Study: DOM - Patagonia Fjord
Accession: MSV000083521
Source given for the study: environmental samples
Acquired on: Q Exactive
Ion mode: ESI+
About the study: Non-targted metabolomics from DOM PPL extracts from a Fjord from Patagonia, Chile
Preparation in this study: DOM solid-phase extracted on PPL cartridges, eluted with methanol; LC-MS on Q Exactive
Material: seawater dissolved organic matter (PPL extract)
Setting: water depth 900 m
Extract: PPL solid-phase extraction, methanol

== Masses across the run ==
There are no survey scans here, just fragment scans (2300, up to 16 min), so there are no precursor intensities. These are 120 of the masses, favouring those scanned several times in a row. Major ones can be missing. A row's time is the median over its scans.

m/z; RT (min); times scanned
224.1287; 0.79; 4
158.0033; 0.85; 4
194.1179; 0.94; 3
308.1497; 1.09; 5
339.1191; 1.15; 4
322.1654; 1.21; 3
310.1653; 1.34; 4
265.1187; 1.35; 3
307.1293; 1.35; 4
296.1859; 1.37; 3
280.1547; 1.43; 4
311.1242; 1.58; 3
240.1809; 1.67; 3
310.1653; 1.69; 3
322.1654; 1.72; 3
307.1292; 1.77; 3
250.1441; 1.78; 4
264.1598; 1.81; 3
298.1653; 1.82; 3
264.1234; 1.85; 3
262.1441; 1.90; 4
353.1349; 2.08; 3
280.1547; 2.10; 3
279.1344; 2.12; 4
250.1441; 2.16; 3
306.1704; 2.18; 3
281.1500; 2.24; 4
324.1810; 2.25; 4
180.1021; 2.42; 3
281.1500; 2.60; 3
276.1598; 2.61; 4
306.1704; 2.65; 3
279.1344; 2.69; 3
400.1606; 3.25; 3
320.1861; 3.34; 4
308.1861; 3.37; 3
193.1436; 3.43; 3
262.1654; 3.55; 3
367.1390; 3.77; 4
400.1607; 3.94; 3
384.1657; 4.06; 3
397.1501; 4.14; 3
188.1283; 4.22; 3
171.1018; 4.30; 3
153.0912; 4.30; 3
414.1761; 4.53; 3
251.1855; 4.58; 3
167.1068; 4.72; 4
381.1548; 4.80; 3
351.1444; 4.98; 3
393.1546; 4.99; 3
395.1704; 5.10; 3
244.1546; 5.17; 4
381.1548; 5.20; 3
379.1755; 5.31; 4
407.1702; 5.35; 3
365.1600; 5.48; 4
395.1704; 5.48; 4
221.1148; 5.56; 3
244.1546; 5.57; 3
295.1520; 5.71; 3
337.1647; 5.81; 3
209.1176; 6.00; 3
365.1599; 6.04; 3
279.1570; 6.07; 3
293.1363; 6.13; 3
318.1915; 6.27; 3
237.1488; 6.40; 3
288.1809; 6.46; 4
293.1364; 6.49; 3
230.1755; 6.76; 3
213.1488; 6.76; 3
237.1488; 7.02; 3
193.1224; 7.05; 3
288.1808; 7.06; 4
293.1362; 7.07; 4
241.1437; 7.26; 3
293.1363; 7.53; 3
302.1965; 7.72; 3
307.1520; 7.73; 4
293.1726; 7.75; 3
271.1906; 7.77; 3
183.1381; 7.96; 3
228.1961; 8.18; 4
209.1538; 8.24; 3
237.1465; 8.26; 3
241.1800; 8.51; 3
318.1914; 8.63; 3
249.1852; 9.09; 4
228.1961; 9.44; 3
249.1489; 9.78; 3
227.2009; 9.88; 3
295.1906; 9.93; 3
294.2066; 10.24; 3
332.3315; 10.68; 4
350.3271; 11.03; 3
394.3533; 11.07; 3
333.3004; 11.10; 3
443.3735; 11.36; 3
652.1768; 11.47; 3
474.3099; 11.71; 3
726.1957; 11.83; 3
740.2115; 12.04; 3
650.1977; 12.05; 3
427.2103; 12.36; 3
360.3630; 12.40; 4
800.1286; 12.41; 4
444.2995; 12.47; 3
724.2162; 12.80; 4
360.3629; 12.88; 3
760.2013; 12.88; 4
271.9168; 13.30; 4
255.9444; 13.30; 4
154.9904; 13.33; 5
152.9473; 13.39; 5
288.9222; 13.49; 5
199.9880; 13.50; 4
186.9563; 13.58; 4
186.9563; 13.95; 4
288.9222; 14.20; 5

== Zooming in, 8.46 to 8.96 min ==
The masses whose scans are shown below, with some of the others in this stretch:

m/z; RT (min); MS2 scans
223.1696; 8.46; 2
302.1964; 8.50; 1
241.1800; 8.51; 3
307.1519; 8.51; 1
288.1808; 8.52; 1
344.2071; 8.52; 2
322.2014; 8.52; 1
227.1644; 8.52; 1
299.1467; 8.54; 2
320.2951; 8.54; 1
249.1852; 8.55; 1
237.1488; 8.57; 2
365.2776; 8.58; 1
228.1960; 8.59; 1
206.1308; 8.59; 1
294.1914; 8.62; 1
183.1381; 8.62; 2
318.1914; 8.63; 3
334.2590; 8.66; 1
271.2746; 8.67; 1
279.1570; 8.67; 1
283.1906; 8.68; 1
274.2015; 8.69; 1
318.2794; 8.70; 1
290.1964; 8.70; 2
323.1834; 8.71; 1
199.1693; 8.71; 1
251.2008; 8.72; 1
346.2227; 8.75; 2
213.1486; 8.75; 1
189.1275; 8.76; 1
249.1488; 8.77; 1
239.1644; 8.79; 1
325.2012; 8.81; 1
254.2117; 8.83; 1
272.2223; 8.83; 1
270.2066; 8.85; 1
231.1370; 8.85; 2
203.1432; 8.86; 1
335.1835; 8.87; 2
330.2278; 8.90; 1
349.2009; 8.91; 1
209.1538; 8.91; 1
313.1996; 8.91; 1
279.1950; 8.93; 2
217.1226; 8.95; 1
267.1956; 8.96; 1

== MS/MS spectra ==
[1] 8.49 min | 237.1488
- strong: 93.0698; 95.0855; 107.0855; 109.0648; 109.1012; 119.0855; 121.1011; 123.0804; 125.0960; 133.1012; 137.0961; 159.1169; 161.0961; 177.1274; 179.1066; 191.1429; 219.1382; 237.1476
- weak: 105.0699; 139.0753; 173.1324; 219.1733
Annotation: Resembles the [M+H-2H2O]+ spectrum of Dihydroartemisinin (CC1CCC2C(C)C(O)OC3OC4(C)CCC1C32OO4, m/z 249.1485); the precursor differs by -C. That gives C14H21O3+. Treat the relationship as a lead only.
Peak formulas, by exact mass:
  m/z 93.0698 C7H9+
  m/z 95.0855 C7H11+
  m/z 105.0699 C8H9+
  m/z 107.0855 C8H11+
  m/z 109.0648 C7H9O+
  m/z 109.1012 C8H13+
  m/z 119.0855 C9H11+
  m/z 133.1012 C10H13+
  m/z 137.0961 C9H13O+
  m/z 139.0753 C8H11O2+ (C6H10O lost)
  m/z 159.1169 C12H15+ (C2H6O3 lost)
  m/z 161.0961 C11H13O+ (C3H8O2 lost)
  m/z 173.1324 C13H17+ (CH2O2 + H2O lost)
  m/z 177.1274 C12H17O+ (C2H4O2 lost)
  m/z 179.1066 C11H15O2+ (C3H6O lost)
  m/z 191.1429 C13H19O+ (CH2O2 lost)
  m/z 219.1382 C14H19O2+ (H2O lost)
  m/z 237.1476 C14H21O3+ (precursor)

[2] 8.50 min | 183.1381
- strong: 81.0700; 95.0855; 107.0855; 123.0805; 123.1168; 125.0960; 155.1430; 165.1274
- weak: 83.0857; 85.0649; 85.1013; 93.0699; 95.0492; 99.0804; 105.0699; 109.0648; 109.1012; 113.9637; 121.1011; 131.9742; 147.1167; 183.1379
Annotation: Ion formula C11H19O2+; adduct and structure open.
Peak formulas, by exact mass:
  m/z 81.0700 C6H9+
  m/z 83.0857 C6H11+
  m/z 85.0649 C5H9O+ (C6H10O lost)
  m/z 93.0699 C7H9+ (C4H10O2 lost)
  m/z 95.0855 C7H11+ (C4H8O2 lost)
  m/z 107.0855 C8H11+ (C3H8O2 lost)
  m/z 109.1012 C8H13+ (C3H6O2 lost)
  m/z 123.1168 C9H15+ (C2H4O2 lost)
  m/z 125.0960 C8H13O+ (C3H6O lost)
  m/z 147.1167 C11H15+ (2 H2O lost)
  m/z 155.1430 C10H19O+ (CO lost)
  m/z 165.1274 C11H17O+ (H2O lost)
  m/z 183.1379 C11H19O2+ (precursor)

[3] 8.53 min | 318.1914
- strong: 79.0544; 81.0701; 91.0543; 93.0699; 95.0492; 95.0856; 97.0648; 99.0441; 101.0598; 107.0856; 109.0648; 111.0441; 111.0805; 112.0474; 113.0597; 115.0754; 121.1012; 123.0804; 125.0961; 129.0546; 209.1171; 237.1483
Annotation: Ion formula C15H28NO6+; adduct and structure open.
Peak formulas, by exact mass:
  m/z 79.0544 C6H7+
  m/z 81.0701 C6H9+
  m/z 91.0543 C7H7+
  m/z 93.0699 C7H9+
  m/z 95.0492 C6H7O+
  m/z 95.0856 C7H11+
  m/z 97.0648 C6H9O+
  m/z 99.0441 C5H7O2+
  m/z 101.0598 C5H9O2+
  m/z 107.0856 C8H11+
  m/z 109.0648 C7H9O+
  m/z 111.0441 C6H7O2+
  m/z 111.0805 C7H11O+
  m/z 113.0597 C6H9O2+
  m/z 115.0754 C6H11O2+
  m/z 125.0961 C8H13O+
  m/z 129.0546 C6H9O3+
  m/z 209.1171 C12H17O3+
  m/z 237.1483 C14H21O3+

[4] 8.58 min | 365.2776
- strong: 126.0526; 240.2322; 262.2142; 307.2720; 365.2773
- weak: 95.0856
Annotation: [M+Na]+ of C19H38N2O3: Lauramidopropyl betaine, CCCCCCCCCCCC(=O)NCCC[N+](C)(C)CC(=O)[O-], or an isomer much like it. Likely class: Carboxylic acids and derivatives.
Peak formulas, by exact mass:
  m/z 126.0526 C4H9NNaO2+
  m/z 240.2322 C15H30NO+
  m/z 262.2142 C15H29NNaO+
  m/z 307.2720 C17H36N2NaO+ (C2H2O2 lost)
  m/z 365.2773 C19H38N2NaO3+ (precursor)

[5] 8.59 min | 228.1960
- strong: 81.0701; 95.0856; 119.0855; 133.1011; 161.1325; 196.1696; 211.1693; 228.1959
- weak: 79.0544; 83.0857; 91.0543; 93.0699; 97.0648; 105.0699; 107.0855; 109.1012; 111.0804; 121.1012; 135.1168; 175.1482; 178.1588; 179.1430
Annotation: Likely formula C13H25NO2 ([M+H]+, ion C13H26NO2+).
Peak formulas, by exact mass:
  m/z 79.0544 C6H7+
  m/z 81.0701 C6H9+
  m/z 83.0857 C6H11+
  m/z 91.0543 C7H7+
  m/z 93.0699 C7H9+
  m/z 95.0856 C7H11+
  m/z 97.0648 C6H9O+
  m/z 105.0699 C8H9+
  m/z 107.0855 C8H11+
  m/z 109.1012 C8H13+
  m/z 111.0804 C7H11O+
  m/z 119.0855 C9H11+
  m/z 133.1011 C10H13+
  m/z 135.1168 C10H15+
  m/z 161.1325 C12H17+
  m/z 175.1482 C13H19+ (2 H2O + NH3 lost)
  m/z 178.1588 C12H20N+
  m/z 179.1430 C12H19O+
  m/z 196.1696 C12H22NO+ (CH4O lost)
  m/z 211.1693 C13H23O2+ (NH3 lost)
  m/z 228.1959 C13H26NO2+ (precursor)

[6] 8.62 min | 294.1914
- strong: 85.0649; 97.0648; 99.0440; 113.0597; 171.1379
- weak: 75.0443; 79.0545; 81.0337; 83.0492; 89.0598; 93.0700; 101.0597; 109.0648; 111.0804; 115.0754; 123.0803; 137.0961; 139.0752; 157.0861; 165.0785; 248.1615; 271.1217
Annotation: Likely formula C13H24O6 ([M+NH4]+, ion C13H28NO6+).
Peak formulas, by exact mass:
  m/z 75.0443 C3H7O2+
  m/z 81.0337 C5H5O+
  m/z 85.0649 C5H9O+
  m/z 89.0598 C4H9O2+
  m/z 97.0648 C6H9O+
  m/z 99.0440 C5H7O2+
  m/z 101.0597 C5H9O2+
  m/z 109.0648 C7H9O+
  m/z 111.0804 C7H11O+
  m/z 113.0597 C6H9O2+
  m/z 115.0754 C6H11O2+
  m/z 139.0752 C8H11O2+
  m/z 171.1379 C10H19O2+

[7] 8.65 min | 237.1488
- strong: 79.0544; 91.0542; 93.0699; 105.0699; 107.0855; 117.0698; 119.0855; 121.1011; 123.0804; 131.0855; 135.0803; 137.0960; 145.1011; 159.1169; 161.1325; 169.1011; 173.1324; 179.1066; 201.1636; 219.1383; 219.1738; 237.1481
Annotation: Ion formula C14H21O3+; adduct and structure open.
Peak formulas, by exact mass:
  m/z 79.0544 C6H7+
  m/z 91.0542 C7H7+
  m/z 93.0699 C7H9+
  m/z 105.0699 C8H9+
  m/z 107.0855 C8H11+
  m/z 117.0698 C9H9+
  m/z 119.0855 C9H11+
  m/z 131.0855 C10H11+
  m/z 135.0803 C9H11O+
  m/z 137.0960 C9H13O+
  m/z 145.1011 C11H13+ (C3H8O3 lost)
  m/z 159.1169 C12H15+ (C2H6O3 lost)
  m/z 161.1325 C12H17+ (C2H4O3 lost)
  m/z 169.1011 C13H13+
  m/z 173.1324 C13H17+ (CH2O2 + H2O lost)
  m/z 179.1066 C11H15O2+ (C3H6O lost)
  m/z 219.1383 C14H19O2+ (H2O lost)
  m/z 237.1481 C14H21O3+ (precursor)

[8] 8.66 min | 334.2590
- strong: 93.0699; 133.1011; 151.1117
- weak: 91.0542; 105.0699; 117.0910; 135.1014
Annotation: Ion formula C17H36NO5+; adduct and structure open.
Peak formulas, by exact mass:
  m/z 91.0542 C7H7+
  m/z 93.0699 C7H9+
  m/z 105.0699 C8H9+
  m/z 117.0910 C6H13O2+
  m/z 133.1011 C10H13+
  m/z 151.1117 C10H15O+

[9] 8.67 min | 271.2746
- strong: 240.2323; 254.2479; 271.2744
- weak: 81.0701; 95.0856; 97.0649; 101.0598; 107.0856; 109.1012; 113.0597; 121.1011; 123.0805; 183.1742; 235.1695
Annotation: Likely formula C16H34N2O ([M+H]+, ion C16H35N2O+).
Peak formulas, by exact mass:
  m/z 95.0856 C7H11+
  m/z 97.0649 C6H9O+
  m/z 240.2323 C15H30NO+ (CH5N lost)
  m/z 254.2479 C16H32NO+ (NH3 lost)
  m/z 271.2744 C16H35N2O+ (precursor)
Chance of each structure for C16H34N2O [M+H]+:
  N-[3-(methylamino)propyl]dodecanamide, CCCCCCCCCCCC(=O)NCCCNC, p=49%
  not listed, p=51%

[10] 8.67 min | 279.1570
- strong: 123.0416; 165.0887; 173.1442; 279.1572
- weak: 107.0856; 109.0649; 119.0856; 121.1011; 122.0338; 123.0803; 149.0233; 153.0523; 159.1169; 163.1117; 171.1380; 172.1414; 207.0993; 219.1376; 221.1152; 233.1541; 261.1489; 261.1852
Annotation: Likely formula C14H24O4 ([M+Na]+, ion C14H24NaO4+). Another ion of the same compound would help confirm this.
Peak formulas, by exact mass:
  m/z 123.0416 C5H8NaO2+
  m/z 153.0523 C6H10NaO3+
  m/z 165.0887 C8H14NaO2+
  m/z 171.1380 C10H19O2+
  m/z 207.0993 C10H16NaO3+ (C4H8O lost)
  m/z 221.1152 C11H18NaO3+ (C3H6O lost)
  m/z 279.1572 C14H24NaO4+ (precursor)

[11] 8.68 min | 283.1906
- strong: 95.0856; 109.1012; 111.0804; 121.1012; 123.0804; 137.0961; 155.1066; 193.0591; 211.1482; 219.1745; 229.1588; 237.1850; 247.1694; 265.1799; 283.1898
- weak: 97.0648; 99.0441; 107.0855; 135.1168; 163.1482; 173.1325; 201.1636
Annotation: Ion formula C16H27O4+; adduct and structure open.
Peak formulas, by exact mass:
  m/z 95.0856 C7H11+
  m/z 97.0648 C6H9O+
  m/z 99.0441 C5H7O2+
  m/z 107.0855 C8H11+
  m/z 109.1012 C8H13+
  m/z 111.0804 C7H11O+
  m/z 135.1168 C10H15+
  m/z 137.0961 C9H13O+
  m/z 155.1066 C9H15O2+
  m/z 163.1482 C12H19+
  m/z 173.1325 C13H17+
  m/z 201.1636 C15H21+
  m/z 211.1482 C16H19+
  m/z 219.1745 C15H23O+ (CH2O2 + H2O lost)
  m/z 229.1588 C16H21O+ (3 H2O lost)
  m/z 237.1850 C15H25O2+ (CH2O2 lost)
  m/z 247.1694 C16H23O2+ (2 H2O lost)
  m/z 265.1799 C16H25O3+ (H2O lost)
  m/z 283.1898 C16H27O4+ (precursor)

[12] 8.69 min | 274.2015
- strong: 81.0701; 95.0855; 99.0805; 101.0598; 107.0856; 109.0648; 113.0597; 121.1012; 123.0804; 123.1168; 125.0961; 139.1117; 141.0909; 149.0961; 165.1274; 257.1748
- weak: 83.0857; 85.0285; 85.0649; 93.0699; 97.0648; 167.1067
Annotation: Appears at about the same time as scan 10, and together they fit one molecule, C14H24O4, as [M+Na]+ there and [M+NH4]+ here. The ion is then C14H28NO4+.
Peak formulas, by exact mass:
  m/z 81.0701 C6H9+
  m/z 83.0857 C6H11+
  m/z 85.0285 C4H5O2+
  m/z 85.0649 C5H9O+
  m/z 93.0699 C7H9+
  m/z 95.0855 C7H11+
  m/z 97.0648 C6H9O+
  m/z 99.0805 C6H11O+
  m/z 101.0598 C5H9O2+
  m/z 107.0856 C8H11+
  m/z 109.0648 C7H9O+
  m/z 113.0597 C6H9O2+
  m/z 123.1168 C9H15+
  m/z 125.0961 C8H13O+
  m/z 139.1117 C9H15O+
  m/z 141.0909 C8H13O2+
  m/z 149.0961 C10H13O+
  m/z 165.1274 C11H17O+
  m/z 257.1748 C14H25O4+ (NH3 lost)

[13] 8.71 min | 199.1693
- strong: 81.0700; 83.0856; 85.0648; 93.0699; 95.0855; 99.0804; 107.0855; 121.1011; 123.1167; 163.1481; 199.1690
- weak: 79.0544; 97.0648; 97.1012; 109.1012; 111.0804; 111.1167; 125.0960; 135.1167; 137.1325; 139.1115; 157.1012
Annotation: Ion formula C12H23O2+; adduct and structure open.
Peak formulas, by exact mass:
  m/z 79.0544 C6H7+
  m/z 81.0700 C6H9+
  m/z 83.0856 C6H11+
  m/z 85.0648 C5H9O+
  m/z 93.0699 C7H9+
  m/z 95.0855 C7H11+
  m/z 97.1012 C7H13+
  m/z 99.0804 C6H11O+
  m/z 107.0855 C8H11+
  m/z 109.1012 C8H13+ (C4H10O2 lost)
  m/z 123.1167 C9H15+ (C3H8O2 lost)
  m/z 125.0960 C8H13O+ (C4H10O lost)
  m/z 135.1167 C10H15+
  m/z 137.1325 C10H17+ (C2H6O2 lost)
  m/z 163.1481 C12H19+ (2 H2O lost)
  m/z 199.1690 C12H23O2+ (precursor)

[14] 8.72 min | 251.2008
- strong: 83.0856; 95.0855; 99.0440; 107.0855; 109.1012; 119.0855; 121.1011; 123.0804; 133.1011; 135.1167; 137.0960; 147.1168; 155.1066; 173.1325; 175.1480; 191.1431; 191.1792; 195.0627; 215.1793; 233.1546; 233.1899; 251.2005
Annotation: Ion formula C16H27O2+; adduct and structure open.
Peak formulas, by exact mass:
  m/z 83.0856 C6H11+
  m/z 95.0855 C7H11+
  m/z 99.0440 C5H7O2+
  m/z 107.0855 C8H11+
  m/z 109.1012 C8H13+
  m/z 119.0855 C9H11+
  m/z 133.1011 C10H13+
  m/z 135.1167 C10H15+
  m/z 137.0960 C9H13O+
  m/z 147.1168 C11H15+
  m/z 155.1066 C9H15O2+ (C7H12 lost)
  m/z 173.1325 C13H17+
  m/z 175.1480 C13H19+ (C3H8O2 lost)
  m/z 191.1431 C13H19O+ (C3H8O lost)
  m/z 191.1792 C14H23+ (C2H4O2 lost)
  m/z 215.1793 C16H23+ (2 H2O lost)
  m/z 233.1899 C16H25O+ (H2O lost)
  m/z 251.2005 C16H27O2+ (precursor)

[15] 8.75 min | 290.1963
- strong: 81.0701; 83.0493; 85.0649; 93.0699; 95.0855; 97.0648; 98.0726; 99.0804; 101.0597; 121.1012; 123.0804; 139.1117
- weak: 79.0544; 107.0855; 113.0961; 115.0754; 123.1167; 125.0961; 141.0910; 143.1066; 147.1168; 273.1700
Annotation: Ion formula C14H28NO5+; adduct and structure open.
Peak formulas, by exact mass:
  m/z 79.0544 C6H7+
  m/z 81.0701 C6H9+
  m/z 83.0493 C5H7O+
  m/z 85.0649 C5H9O+
  m/z 93.0699 C7H9+
  m/z 95.0855 C7H11+
  m/z 97.0648 C6H9O+
  m/z 99.0804 C6H11O+
  m/z 101.0597 C5H9O2+
  m/z 107.0855 C8H11+
  m/z 113.0961 C7H13O+
  m/z 115.0754 C6H11O2+
  m/z 123.1167 C9H15+
  m/z 125.0961 C8H13O+
  m/z 139.1117 C9H15O+
  m/z 141.0910 C8H13O2+
  m/z 143.1066 C8H15O2+
  m/z 147.1168 C11H15+
  m/z 273.1700 C14H25O5+ (NH3 lost)

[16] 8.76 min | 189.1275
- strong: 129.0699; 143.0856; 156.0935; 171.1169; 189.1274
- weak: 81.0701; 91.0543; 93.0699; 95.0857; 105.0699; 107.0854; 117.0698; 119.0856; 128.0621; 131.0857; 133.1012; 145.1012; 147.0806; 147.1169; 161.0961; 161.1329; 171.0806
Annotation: Ion formula C13H17O+; adduct and structure open.
Peak formulas, by exact mass:
  m/z 91.0543 C7H7+ (C6H10O lost)
  m/z 95.0857 C7H11+ (C6H6O lost)
  m/z 105.0699 C8H9+ (C5H8O lost)
  m/z 119.0856 C9H11+ (C4H6O lost)
  m/z 129.0699 C10H9+ (C3H8O lost)
  m/z 131.0857 C10H11+ (C3H6O lost)
  m/z 133.1012 C10H13+ (C3H4O lost)
  m/z 143.0856 C11H11+ (C2H6O lost)
  m/z 145.1012 C11H13+ (C2H4O lost)
  m/z 147.0806 C10H11O+ (C3H6 lost)
  m/z 147.1169 C11H15+ (C2H2O lost)
  m/z 156.0935 C12H12+•
  m/z 161.0961 C11H13O+ (C2H4 lost)
  m/z 161.1329 C12H17+ (CO lost)
  m/z 171.1169 C13H15+ (H2O lost)
  m/z 189.1274 C13H17O+ (precursor)

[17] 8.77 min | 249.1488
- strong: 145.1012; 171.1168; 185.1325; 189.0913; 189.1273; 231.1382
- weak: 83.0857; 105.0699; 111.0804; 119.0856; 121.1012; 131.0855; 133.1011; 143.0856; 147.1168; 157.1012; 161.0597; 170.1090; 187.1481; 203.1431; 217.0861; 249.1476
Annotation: Likely formula C15H20O3 ([M+H]+, ion C15H21O3+).
Peak formulas, by exact mass:
  m/z 83.0857 C6H11+
  m/z 111.0804 C7H11O+
  m/z 119.0856 C9H11+
  m/z 131.0855 C10H11+
  m/z 133.1011 C10H13+
  m/z 143.0856 C11H11+
  m/z 145.1012 C11H13+
  m/z 147.1168 C11H15+
  m/z 157.1012 C12H13+ (C3H8O3 lost)
  m/z 161.0597 C10H9O2+ (C5H12O lost)
  m/z 171.1168 C13H15+ (C2H6O3 lost)
  m/z 185.1325 C14H17+ (CH2O2 + H2O lost)
  m/z 187.1481 C14H19+ (CH2O3 lost)
  m/z 189.0913 C12H13O2+ (C3H8O lost)
  m/z 189.1273 C13H17O+ (C2H4O2 lost)
  m/z 203.1431 C14H19O+ (CH2O2 lost)
  m/z 231.1382 C15H19O2+ (H2O lost)
  m/z 249.1476 C15H21O3+ (precursor)

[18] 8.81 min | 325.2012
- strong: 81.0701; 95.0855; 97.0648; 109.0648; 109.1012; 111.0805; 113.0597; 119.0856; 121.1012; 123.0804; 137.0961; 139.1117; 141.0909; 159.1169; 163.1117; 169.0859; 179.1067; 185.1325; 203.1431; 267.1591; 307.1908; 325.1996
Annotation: Ion formula C18H29O5+; adduct and structure open.
Peak formulas, by exact mass:
  m/z 81.0701 C6H9+
  m/z 95.0855 C7H11+
  m/z 97.0648 C6H9O+
  m/z 109.0648 C7H9O+
  m/z 109.1012 C8H13+
  m/z 111.0805 C7H11O+
  m/z 113.0597 C6H9O2+
  m/z 119.0856 C9H11+
  m/z 137.0961 C9H13O+
  m/z 139.1117 C9H15O+
  m/z 141.0909 C8H13O2+
  m/z 159.1169 C12H15+
  m/z 163.1117 C11H15O+
  m/z 169.0859 C9H13O3+
  m/z 179.1067 C11H15O2+
  m/z 203.1431 C14H19O+
  m/z 267.1591 C15H23O4+ (C3H6O lost)
  m/z 307.1908 C18H27O4+ (H2O lost)
  m/z 325.1996 C18H29O5+ (precursor)

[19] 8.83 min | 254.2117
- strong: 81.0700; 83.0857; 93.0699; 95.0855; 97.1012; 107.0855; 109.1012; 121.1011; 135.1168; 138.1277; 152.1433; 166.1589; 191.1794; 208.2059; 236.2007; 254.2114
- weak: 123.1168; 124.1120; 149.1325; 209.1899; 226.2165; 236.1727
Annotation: Ion formula C15H28NO2+; adduct and structure open.
Peak formulas, by exact mass:
  m/z 81.0700 C6H9+
  m/z 83.0857 C6H11+
  m/z 93.0699 C7H9+
  m/z 95.0855 C7H11+
  m/z 97.1012 C7H13+
  m/z 107.0855 C8H11+
  m/z 109.1012 C8H13+
  m/z 123.1168 C9H15+
  m/z 124.1120 C8H14N+
  m/z 135.1168 C10H15+
  m/z 138.1277 C9H16N+
  m/z 149.1325 C11H17+
  m/z 152.1433 C10H18N+
  m/z 166.1589 C11H20N+ (C4H8O2 lost)
  m/z 191.1794 C14H23+ (CH5NO2 lost)
  m/z 208.2059 C14H26N+ (CH2O2 lost)
  m/z 209.1899 C14H25O+ (CH3NO lost)
  m/z 226.2165 C14H28NO+ (CO lost)
  m/z 236.2007 C15H26NO+ (H2O lost)
  m/z 254.2114 C15H28NO2+ (precursor)

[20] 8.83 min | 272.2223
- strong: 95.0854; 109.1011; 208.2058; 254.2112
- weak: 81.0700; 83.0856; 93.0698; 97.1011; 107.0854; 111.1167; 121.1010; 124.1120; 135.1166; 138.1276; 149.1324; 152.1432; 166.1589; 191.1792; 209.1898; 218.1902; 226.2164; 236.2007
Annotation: Likely formula C15H29NO3 ([M+H]+, ion C15H30NO3+).
Peak formulas, by exact mass:
  m/z 81.0700 C6H9+
  m/z 83.0856 C6H11+
  m/z 95.0854 C7H11+
  m/z 97.1011 C7H13+
  m/z 107.0854 C8H11+
  m/z 109.1011 C8H13+
  m/z 124.1120 C8H14N+
  m/z 135.1166 C10H15+
  m/z 138.1276 C9H16N+
  m/z 152.1432 C10H18N+
  m/z 166.1589 C11H20N+
  m/z 191.1792 C14H23+
  m/z 208.2058 C14H26N+ (CH2O2 + H2O lost)
  m/z 209.1898 C14H25O+ (CH5NO2 lost)
  m/z 226.2164 C14H28NO+ (CH2O2 lost)
  m/z 236.2007 C15H26NO+ (2 H2O lost)
  m/z 254.2112 C15H28NO2+ (H2O lost)
Chance of each structure for C15H29NO3 [M+H]+:
  15-amino-15-oxopentadecanoic acid, NC(=O)CCCCCCCCCCCCCC(=O)O (in silico), p=16%
  not listed, p=84%

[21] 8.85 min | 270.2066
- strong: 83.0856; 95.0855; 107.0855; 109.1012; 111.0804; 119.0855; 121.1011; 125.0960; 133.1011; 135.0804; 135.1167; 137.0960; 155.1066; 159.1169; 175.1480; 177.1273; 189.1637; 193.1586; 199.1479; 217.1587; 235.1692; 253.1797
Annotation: Likely formula C15H24O3 ([M+NH4]+, ion C15H28NO3+).
Peak formulas, by exact mass:
  m/z 83.0856 C6H11+
  m/z 95.0855 C7H11+
  m/z 107.0855 C8H11+
  m/z 109.1012 C8H13+
  m/z 111.0804 C7H11O+
  m/z 119.0855 C9H11+
  m/z 125.0960 C8H13O+
  m/z 133.1011 C10H13+
  m/z 135.0804 C9H11O+
  m/z 135.1167 C10H15+
  m/z 137.0960 C9H13O+
  m/z 155.1066 C9H15O2+
  m/z 159.1169 C12H15+
  m/z 175.1480 C13H19+
  m/z 177.1273 C12H17O+
  m/z 189.1637 C14H21+
  m/z 193.1586 C13H21O+ (C2H7NO2 lost)
  m/z 199.1479 C15H19+
  m/z 217.1587 C15H21O+ (2 H2O + NH3 lost)
  m/z 235.1692 C15H23O2+ (H2O + NH3 lost)
  m/z 253.1797 C15H25O3+ (NH3 lost)

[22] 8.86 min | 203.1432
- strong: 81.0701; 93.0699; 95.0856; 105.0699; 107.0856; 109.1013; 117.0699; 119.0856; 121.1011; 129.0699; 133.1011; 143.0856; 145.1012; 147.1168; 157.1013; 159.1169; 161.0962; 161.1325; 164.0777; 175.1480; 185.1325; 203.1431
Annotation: Level 3: related to the [M+H-2H2O]+ ion of 5-hydroxyculmorin, CC1(C)C(O)CCC2(C)C3C(O)CC2(C)C(O)C31, with -CH4 (-16.0313 Da). Ion formula C14H19O+. The link is tentative.
Peak formulas, by exact mass:
  m/z 81.0701 C6H9+
  m/z 93.0699 C7H9+
  m/z 95.0856 C7H11+
  m/z 105.0699 C8H9+ (C6H10O lost)
  m/z 107.0856 C8H11+ (C6H8O lost)
  m/z 109.1013 C8H13+ (C6H6O lost)
  m/z 117.0699 C9H9+ (C5H10O lost)
  m/z 119.0856 C9H11+ (C5H8O lost)
  m/z 129.0699 C10H9+ (C4H10O lost)
  m/z 133.1011 C10H13+ (C4H6O lost)
  m/z 143.0856 C11H11+ (C3H8O lost)
  m/z 145.1012 C11H13+ (C3H6O lost)
  m/z 147.1168 C11H15+ (C3H4O lost)
  m/z 157.1013 C12H13+ (C2H6O lost)
  m/z 159.1169 C12H15+ (C2H4O lost)
  m/z 161.0962 C11H13O+ (C3H6 lost)
  m/z 161.1325 C12H17+ (C2H2O lost)
  m/z 175.1480 C13H19+ (CO lost)
  m/z 185.1325 C14H17+ (H2O lost)
  m/z 203.1431 C14H19O+ (precursor)

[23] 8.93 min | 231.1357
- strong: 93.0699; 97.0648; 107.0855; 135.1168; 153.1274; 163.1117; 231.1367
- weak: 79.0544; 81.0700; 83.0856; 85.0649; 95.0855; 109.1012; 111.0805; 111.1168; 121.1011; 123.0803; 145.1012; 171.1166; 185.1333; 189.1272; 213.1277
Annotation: Ion formula C13H20NaO2+; adduct and structure open. Another ion of the same compound would help confirm this.
Peak formulas, by exact mass:
  m/z 79.0544 C6H7+
  m/z 81.0700 C6H9+
  m/z 83.0856 C6H11+
  m/z 85.0649 C5H9O+
  m/z 93.0699 C7H9+
  m/z 95.0855 C7H11+
  m/z 97.0648 C6H9O+
  m/z 107.0855 C8H11+
  m/z 109.1012 C8H13+
  m/z 111.0805 C7H11O+
  m/z 111.1168 C8H15+
  m/z 135.1168 C10H15+ (C3H5NaO2 lost)
  m/z 145.1012 C11H13+
  m/z 153.1274 C10H17O+ (C3H3NaO lost)
  m/z 163.1117 C11H15O+ (C2H5NaO lost)
  m/z 171.1166 C13H15+
  m/z 189.1272 C13H17O+
  m/z 231.1367 C13H20NaO2+ (precursor)

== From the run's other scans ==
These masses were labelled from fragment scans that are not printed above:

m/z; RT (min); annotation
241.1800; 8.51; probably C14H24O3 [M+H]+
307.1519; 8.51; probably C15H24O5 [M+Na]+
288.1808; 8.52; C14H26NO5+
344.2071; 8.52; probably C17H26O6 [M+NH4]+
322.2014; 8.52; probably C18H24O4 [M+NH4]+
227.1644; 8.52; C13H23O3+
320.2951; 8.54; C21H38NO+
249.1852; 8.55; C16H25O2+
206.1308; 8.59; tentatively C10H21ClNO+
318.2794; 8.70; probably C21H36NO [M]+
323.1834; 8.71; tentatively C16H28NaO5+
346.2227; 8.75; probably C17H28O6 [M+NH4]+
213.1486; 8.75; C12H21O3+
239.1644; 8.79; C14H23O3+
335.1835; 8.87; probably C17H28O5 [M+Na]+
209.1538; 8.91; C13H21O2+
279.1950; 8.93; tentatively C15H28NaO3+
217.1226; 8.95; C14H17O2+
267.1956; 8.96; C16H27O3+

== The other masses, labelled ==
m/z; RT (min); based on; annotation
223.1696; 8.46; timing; probably [M+H-H2O]+ of the molecule that gives 241.1800 (C14H24O3)
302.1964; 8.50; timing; probably [M+NH4]+ of the molecule that gives 307.1519 (C15H24O5)
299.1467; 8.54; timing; probably [M+Na]+ of the molecule that gives 294.1914 (C13H24O6)
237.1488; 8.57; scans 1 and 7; C14H21O3+
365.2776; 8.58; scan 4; Lauramidopropyl betaine or an isomer, C19H38N2O3 [M+Na]+, usually a lab contaminant
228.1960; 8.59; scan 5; probably C13H25NO2 [M+H]+
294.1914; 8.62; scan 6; probably C13H24O6 [M+NH4]+
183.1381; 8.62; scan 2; C11H19O2+
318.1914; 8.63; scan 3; C15H28NO6+
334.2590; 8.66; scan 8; C17H36NO5+
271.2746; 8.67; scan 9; probably C16H34N2O [M+H]+
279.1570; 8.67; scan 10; probably C14H24O4 [M+Na]+
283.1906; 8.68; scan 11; C16H27O4+
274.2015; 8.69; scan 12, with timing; probably [M+NH4]+ of the molecule that gives 279.1570 (C14H24O4)
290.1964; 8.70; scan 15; C14H28NO5+
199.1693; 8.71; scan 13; C12H23O2+
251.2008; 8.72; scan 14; C16H27O2+
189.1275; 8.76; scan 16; C13H17O+
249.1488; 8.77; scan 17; probably C15H20O3 [M+H]+
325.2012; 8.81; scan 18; C18H29O5+
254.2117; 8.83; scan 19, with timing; probably [M+H-H2O]+ of the molecule that gives 272.2223 (C15H29NO3)
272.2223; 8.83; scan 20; probably C15H29NO3 [M+H]+
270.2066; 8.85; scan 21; probably C15H24O3 [M+NH4]+
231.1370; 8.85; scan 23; probably C13H20NaO2+
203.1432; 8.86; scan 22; C14H19O+
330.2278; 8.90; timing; probably [M+NH4]+ of the molecule that gives 335.1835 (C17H28O5)
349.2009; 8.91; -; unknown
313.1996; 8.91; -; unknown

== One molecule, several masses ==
- At 8.51 min, 2 masses probably come from one molecule, C14H24O3: 241.1800 [M+H]+ and 223.1696 [M+H-H2O]+.
- At 8.51 min, 2 masses probably come from one molecule, C15H24O5: 307.1519 [M+Na]+ and 302.1964 [M+NH4]+.
- At 8.62 min, 2 masses probably come from one molecule, C13H24O6: 294.1914 [M+NH4]+ and 299.1467 [M+Na]+.
- At 8.67 min, 2 masses probably come from one molecule, C14H24O4: 279.1570 [M+Na]+ and 274.2015 [M+NH4]+.
- At 8.83 min, 2 masses probably come from one molecule, C15H29NO3: 272.2223 [M+H]+ and 254.2117 [M+H-H2O]+.
- At 8.87 min, 2 masses probably come from one molecule, C17H28O5: 335.1835 [M+Na]+ and 330.2278 [M+NH4]+.